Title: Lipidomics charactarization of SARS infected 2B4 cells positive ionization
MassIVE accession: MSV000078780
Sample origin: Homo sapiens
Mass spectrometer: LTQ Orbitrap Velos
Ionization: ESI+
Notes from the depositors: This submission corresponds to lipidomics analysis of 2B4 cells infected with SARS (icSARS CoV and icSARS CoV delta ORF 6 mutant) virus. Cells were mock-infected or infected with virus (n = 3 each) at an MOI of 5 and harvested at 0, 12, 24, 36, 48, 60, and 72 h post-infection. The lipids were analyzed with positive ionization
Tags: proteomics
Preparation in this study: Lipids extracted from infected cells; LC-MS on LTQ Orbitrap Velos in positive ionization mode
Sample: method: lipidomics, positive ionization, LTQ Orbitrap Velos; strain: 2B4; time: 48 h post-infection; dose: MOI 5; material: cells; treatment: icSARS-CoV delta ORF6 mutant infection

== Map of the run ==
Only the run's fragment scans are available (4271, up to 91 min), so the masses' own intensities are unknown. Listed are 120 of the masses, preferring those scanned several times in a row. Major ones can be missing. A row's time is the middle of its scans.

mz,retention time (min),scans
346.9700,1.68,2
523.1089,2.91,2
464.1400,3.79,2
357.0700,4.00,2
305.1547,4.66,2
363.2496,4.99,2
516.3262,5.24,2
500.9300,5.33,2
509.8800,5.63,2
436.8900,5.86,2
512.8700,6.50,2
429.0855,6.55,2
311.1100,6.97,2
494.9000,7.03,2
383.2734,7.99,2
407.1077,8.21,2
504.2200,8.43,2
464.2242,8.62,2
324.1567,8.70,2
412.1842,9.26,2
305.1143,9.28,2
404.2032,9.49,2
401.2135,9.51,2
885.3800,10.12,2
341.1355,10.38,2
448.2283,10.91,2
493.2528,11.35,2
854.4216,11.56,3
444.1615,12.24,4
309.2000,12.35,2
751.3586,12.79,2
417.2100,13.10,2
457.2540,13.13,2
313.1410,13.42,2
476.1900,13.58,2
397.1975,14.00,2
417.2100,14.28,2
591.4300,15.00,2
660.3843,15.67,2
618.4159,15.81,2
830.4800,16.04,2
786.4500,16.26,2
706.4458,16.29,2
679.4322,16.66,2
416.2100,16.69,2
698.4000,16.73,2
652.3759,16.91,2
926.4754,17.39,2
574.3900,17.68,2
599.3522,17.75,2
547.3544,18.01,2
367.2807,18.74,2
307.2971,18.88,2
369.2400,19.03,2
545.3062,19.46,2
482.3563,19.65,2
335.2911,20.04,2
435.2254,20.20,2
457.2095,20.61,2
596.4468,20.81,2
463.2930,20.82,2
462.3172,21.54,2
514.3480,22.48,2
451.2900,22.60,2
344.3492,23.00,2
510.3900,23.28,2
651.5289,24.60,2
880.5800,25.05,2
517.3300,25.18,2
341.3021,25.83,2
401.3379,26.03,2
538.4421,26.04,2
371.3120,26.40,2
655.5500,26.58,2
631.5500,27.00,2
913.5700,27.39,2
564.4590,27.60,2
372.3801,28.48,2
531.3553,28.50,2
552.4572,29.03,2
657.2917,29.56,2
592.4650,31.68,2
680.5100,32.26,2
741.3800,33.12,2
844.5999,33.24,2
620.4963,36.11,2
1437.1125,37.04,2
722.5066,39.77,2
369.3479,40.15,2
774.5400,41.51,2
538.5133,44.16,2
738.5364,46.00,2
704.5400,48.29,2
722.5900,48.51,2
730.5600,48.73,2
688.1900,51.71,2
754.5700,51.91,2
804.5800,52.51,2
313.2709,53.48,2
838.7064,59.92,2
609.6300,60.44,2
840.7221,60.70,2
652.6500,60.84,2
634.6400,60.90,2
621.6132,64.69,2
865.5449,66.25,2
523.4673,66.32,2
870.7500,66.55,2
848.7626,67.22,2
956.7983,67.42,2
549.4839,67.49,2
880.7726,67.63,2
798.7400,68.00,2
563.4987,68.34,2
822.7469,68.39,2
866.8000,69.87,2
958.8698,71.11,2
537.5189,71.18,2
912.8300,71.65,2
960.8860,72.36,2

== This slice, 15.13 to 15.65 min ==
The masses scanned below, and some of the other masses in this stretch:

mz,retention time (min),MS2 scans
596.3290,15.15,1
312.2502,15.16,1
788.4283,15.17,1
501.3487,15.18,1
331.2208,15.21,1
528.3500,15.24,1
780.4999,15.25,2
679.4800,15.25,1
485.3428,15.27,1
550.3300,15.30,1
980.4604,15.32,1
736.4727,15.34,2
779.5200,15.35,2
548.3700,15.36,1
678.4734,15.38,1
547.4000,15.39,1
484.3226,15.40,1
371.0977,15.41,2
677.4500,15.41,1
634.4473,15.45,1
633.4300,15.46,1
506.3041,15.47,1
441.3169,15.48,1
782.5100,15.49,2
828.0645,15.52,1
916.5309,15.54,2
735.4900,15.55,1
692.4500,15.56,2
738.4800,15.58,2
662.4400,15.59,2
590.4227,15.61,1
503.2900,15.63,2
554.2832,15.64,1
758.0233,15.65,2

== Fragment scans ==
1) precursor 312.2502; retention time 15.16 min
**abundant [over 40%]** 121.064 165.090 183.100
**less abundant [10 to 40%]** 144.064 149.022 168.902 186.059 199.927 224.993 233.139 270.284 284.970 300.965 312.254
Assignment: Best ion formula, uncertain: C18H34NO3+.
Peak assignments: 312.254 C18H34NO3+ precursor; 183.100 C10H15O3+; 165.090 C10H13O2+; 144.064 C6H10NO3+; 121.064 C8H9O+

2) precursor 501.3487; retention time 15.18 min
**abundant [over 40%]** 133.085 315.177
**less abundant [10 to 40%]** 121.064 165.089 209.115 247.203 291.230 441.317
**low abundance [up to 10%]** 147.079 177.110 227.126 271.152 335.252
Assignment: Fragments with one fitting formula: 133.085 C6H13O3+, 121.064 C8H9O+.

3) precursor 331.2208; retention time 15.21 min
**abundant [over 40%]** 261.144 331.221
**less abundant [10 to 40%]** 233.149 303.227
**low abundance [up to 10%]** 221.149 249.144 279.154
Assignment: Neutral losses: CO to 303.227. Tentative formulas, best first: C19H32NaO3+ 0.28.

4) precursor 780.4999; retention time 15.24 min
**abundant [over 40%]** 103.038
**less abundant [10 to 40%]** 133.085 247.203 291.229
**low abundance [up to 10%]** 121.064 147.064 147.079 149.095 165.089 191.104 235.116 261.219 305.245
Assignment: Fragments with one fitting formula: 133.085 C6H13O3+, 121.064 C8H9O+, 103.038 C4H7O3+.

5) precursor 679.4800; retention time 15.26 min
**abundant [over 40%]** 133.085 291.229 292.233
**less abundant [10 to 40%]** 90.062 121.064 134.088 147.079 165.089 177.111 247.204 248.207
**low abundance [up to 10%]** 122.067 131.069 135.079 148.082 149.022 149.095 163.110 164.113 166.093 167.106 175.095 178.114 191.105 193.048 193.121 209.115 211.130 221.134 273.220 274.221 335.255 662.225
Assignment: Fragments with one fitting formula: 149.095 C10H13O+, 133.085 C6H13O3+, 131.069 C6H11O3+, 121.064 C8H9O+.

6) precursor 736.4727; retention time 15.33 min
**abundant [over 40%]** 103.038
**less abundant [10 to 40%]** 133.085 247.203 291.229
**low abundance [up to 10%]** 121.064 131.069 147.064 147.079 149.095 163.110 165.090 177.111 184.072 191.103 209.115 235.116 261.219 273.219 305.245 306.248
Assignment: Tentative formulas, best first: C44H66NO8+ 0.55. If right, neutral C44H65NO8, [M+H]+. If C44H66NO8+: assigned ions: 305.245 C20H33O2+, 291.229 C19H31O2+, 261.219 C18H29O+, 247.203 C17H27O+, 165.090 C10H13O2+, 147.079 C10H11O+, 147.064 C6H11O4+, 121.064 C8H9O+, 103.038 C4H7O3+.

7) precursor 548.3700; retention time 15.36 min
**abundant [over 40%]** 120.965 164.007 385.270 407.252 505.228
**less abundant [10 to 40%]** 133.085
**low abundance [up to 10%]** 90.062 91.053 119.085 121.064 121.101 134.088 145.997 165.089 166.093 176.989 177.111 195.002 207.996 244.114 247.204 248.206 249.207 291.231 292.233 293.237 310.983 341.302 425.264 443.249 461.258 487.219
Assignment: Fragments with one fitting formula: 133.085 C6H13O3+, 121.064 C8H9O+, 119.085 C9H11+.

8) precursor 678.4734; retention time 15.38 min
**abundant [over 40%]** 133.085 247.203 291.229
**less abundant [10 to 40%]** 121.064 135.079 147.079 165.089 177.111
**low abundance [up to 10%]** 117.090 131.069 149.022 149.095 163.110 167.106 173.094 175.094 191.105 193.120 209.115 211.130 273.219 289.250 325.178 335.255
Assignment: Tentatively CCCCCCCCCc1ccc(OCCOCCOCCOCCOCCOCCOCCOCCOCCOCCO)cc1 or a related isomer (C35H64O11, [M+NH4]+). Class: Phenol ethers.
Structure candidates for C35H64O11 [M+NH4]+, most likely first: CCCCCCCCCc1ccc(OCCOCCOCCOCCOCCOCCOCCOCCOCCOCCO)cc1 (0.34); CC(C)CC(C)CC(C)c1ccc(OCCOCCOCCOCCOCCOCCOCCOCCOCCOCCO)cc1 (0.06); CCC(C)CCC(CC)c1ccc(OCCOCCOCCOCCOCCOCCOCCOCCOCCOCCO)cc1 (0.06); CCCCCCC(C)(C)c1ccc(OCCOCCOCCOCCOCCOCCOCCOCCOCCOCCO)cc1 (0.04); CC(C)CCCCCCc1ccc(OCCOCCOCCOCCOCCOCCOCCOCCOCCOCCO)cc1 (0.03); not listed (0.47)
Peak assignments: 291.229 C19H31O2+; 273.219 C19H29O+; 247.203 C17H27O+; 209.115 C12H17O3+; 191.105 C12H15O2+; 177.111 C8H17O4+; 165.089 C10H13O2+; 163.110 C11H15O+; 149.095 C10H13O+; 147.079 C10H11O+; 135.079 C9H11O+; 133.085 C6H13O3+; 131.069 C6H11O3+; 121.064 C8H9O+

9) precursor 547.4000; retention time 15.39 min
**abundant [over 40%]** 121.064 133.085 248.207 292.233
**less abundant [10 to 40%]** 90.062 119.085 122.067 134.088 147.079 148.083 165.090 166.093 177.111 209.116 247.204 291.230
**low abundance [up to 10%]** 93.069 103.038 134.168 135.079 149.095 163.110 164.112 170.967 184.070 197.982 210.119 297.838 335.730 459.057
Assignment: Fragments with one fitting formula: 163.110 C11H15O+, 149.095 C10H13O+, 133.085 C6H13O3+, 121.064 C8H9O+, 119.085 C9H11+.

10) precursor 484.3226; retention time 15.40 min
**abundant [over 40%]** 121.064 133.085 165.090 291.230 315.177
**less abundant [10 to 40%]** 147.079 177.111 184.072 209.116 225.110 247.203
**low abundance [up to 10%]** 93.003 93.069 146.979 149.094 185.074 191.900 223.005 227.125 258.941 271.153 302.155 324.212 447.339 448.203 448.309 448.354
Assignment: Tentative formulas, best first: C26H46NO7+ 0.80. If C26H46NO7+: assigned ions: 315.177 C16H27O6+, 291.230 C19H31O2+, 247.203 C17H27O+, 227.125 C12H19O4+, 225.110 C12H17O4+, 209.116 C12H17O3+, 165.090 C10H13O2+, 147.079 C10H11O+, 121.064 C8H9O+, 93.069 C7H9+.

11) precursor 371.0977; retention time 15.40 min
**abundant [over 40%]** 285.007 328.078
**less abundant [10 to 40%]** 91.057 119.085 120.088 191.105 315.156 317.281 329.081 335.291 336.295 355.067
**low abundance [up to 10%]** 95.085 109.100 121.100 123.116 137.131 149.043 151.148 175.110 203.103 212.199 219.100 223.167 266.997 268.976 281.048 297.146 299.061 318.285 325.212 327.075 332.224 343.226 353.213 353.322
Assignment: Likely siloxane background ion. A better scan would help confirm this.

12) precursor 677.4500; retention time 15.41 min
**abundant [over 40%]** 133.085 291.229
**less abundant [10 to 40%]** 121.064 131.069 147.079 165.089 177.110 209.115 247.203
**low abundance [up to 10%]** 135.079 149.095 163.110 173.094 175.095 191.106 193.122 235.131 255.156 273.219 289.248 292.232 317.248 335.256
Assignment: Tentative formulas, best first: C46H61O4+ 0.63. If right, neutral C46H60O4, [M+H]+. If C46H61O4+: fragments: 335.256 C21H35O3+, 291.229 C19H31O2+, 273.219 C19H29O+, 247.203 C17H27O+, 209.115 C12H17O3+, 191.106 C12H15O2+, 165.089 C10H13O2+, 163.110 C11H15O+, 149.095 C10H13O+, 147.079 C10H11O+, 135.079 C9H11O+, 131.069 C6H11O3+, 121.064 C8H9O+.

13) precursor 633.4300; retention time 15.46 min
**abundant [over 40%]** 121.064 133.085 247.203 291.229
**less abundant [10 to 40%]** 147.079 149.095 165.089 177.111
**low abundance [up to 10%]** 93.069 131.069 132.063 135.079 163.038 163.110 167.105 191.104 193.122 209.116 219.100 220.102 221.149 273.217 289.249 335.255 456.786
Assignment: Best ion formula, uncertain: C32H61N2O10+.
Structure candidates for C32H57NO10 [M+NH4]+, most likely first: CCCCCCCCCc1ccc(OCCOCCOCCOCCOCCOCCOCCOCCOC(N)=O)cc1 (in silico) (0.18); not listed (0.82)
Peak assignments: 291.229 C19H31O2+; 247.203 C17H27O+; 219.100 C13H15O3+; 209.116 C12H17O3+; 177.111 C8H17O4+; 165.089 C10H13O2+; 163.110 C11H15O+; 149.095 C10H13O+; 147.079 C10H11O+; 135.079 C9H11O+; 133.085 C6H13O3+; 131.069 C6H11O3+; 121.064 C8H9O+

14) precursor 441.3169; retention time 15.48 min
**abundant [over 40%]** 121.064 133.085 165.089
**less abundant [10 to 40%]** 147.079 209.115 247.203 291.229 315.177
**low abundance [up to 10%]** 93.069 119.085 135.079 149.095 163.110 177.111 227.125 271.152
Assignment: Tentatively CCCCCCCCCc1ccc(OCCOCCOCCOCCOCCO)cc1 or a related isomer (C25H44O6, [M+H]+). Class: Phenol ethers.
Structure candidates for C25H44O6 [M+H]+, most likely first: CCCCCCCCCc1ccc(OCCOCCOCCOCCOCCO)cc1 (0.12); CCCCCCC(C)(C)c1ccc(OCCOCCOCCOCCOCCO)cc1 (0.09); CCC(C)CCC(CC)c1ccc(OCCOCCOCCOCCOCCO)cc1 (0.04); not listed (0.75)
Peak assignments: 315.177 C16H27O6+; 291.229 C19H31O2+; 271.152 C14H23O5+; 247.203 C17H27O+; 227.125 C12H19O4+; 209.115 C12H17O3+; 165.089 C10H13O2+; 149.095 C10H13O+; 147.079 C10H11O+; 121.064 C8H9O+; 93.069 C7H9+

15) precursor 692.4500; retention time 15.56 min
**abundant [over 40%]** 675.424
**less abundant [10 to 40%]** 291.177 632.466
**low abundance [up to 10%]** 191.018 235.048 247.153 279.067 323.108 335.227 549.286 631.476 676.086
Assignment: Neutral losses: NH3 to 675.424.

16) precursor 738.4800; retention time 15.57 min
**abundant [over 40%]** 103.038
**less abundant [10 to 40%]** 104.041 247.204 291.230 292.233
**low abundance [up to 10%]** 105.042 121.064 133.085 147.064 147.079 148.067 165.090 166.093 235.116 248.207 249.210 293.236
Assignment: Fragments with one fitting formula: 147.064 C6H11O4+, 133.085 C6H13O3+, 121.064 C8H9O+, 103.038 C4H7O3+.

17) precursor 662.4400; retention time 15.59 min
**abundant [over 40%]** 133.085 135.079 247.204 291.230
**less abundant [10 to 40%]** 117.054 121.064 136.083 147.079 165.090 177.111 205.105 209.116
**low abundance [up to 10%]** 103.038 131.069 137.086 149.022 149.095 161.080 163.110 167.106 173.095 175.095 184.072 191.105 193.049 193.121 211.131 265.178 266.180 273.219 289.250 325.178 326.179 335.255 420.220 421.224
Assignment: Fragments with one fitting formula: 163.110 C11H15O+, 161.080 C7H13O4+, 149.095 C10H13O+, 135.079 C9H11O+, 133.085 C6H13O3+, 131.069 C6H11O3+, 121.064 C8H9O+, 117.054 C5H9O3+. Tentative formulas, best first: C34H64NO11+ 0.17. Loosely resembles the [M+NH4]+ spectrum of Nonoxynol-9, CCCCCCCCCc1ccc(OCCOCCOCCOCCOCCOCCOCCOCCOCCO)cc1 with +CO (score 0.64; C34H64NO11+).

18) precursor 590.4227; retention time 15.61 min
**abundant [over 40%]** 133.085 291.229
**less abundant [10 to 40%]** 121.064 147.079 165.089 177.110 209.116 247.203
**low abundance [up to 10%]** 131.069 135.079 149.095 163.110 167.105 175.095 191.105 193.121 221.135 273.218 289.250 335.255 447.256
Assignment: Tentatively CCCCCCCCCc1ccc(OCCOCCOCCOCCOCCOCCOCCOCCO)cc1 or a related isomer (C31H56O9, [M+NH4]+).
Structure candidates for C31H56O9 [M+NH4]+, most likely first: CCCCCCCCCc1ccc(OCCOCCOCCOCCOCCOCCOCCOCCO)cc1 (0.26); CCCCCCC(C)(C)c1ccc(OCCOCCOCCOCCOCCOCCOCCOCCO)cc1 (0.06); CCC(C)CCC(CC)c1ccc(OCCOCCOCCOCCOCCOCCOCCOCCO)cc1 (0.04); CCCCC(CCCC)c1ccc(OCCOCCOCCOCCOCCOCCOCCOCCO)cc1 (0.04); CCCCCC(C)(CC)c1ccc(OCCOCCOCCOCCOCCOCCOCCOCCO)cc1 (0.03); not listed (0.57)
Peak assignments: 291.229 C19H31O2+; 273.218 C19H29O+; 247.203 C17H27O+; 209.116 C12H17O3+; 191.105 C12H15O2+; 165.089 C10H13O2+; 163.110 C11H15O+; 149.095 C10H13O+; 147.079 C10H11O+; 135.079 C9H11O+; 131.069 C6H11O3+; 121.064 C8H9O+

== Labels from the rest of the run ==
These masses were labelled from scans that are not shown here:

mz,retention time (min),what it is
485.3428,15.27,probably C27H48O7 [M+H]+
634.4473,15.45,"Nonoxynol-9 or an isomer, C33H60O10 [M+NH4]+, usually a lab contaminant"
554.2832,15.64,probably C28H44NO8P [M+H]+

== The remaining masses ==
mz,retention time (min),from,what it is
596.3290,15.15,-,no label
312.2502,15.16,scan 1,tentatively C18H34NO3+
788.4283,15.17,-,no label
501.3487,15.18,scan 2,no label
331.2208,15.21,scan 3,no label
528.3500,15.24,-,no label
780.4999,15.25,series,"probably a PEG-type polymer or detergent, in a series 44.026 Da apart in neutral mass"
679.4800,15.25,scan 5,no label
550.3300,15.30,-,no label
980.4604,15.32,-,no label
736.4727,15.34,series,"probably a PEG-type polymer or detergent, in a series 44.026 Da apart in neutral mass"
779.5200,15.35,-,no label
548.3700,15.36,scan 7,no label
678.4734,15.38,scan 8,"tentatively CCCCCCCCCc1ccc(OCCOCCOCCOCCOCCOCCOCCOCCOCCOCCO)cc1 or an isomer, C35H64O11 [M+NH4]+, usually a lab contaminant"
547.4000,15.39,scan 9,no label
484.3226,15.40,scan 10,no label
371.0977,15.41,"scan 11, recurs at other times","probably a siloxane background ion (perhaps background, or a peak's tail)"
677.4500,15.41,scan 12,no label
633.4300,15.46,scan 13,tentatively C32H61N2O10+
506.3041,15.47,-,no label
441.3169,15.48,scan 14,"tentatively CCCCCCCCCc1ccc(OCCOCCOCCOCCOCCO)cc1 or an isomer, C25H44O6 [M+H]+, usually a lab contaminant"
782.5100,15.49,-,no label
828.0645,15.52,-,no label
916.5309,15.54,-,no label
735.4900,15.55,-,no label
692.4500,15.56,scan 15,no label
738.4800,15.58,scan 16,no label
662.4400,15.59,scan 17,no label
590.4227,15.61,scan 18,"tentatively CCCCCCCCCc1ccc(OCCOCCOCCOCCOCCOCCOCCOCCO)cc1 or an isomer, C31H56O9 [M+NH4]+, usually a lab contaminant"
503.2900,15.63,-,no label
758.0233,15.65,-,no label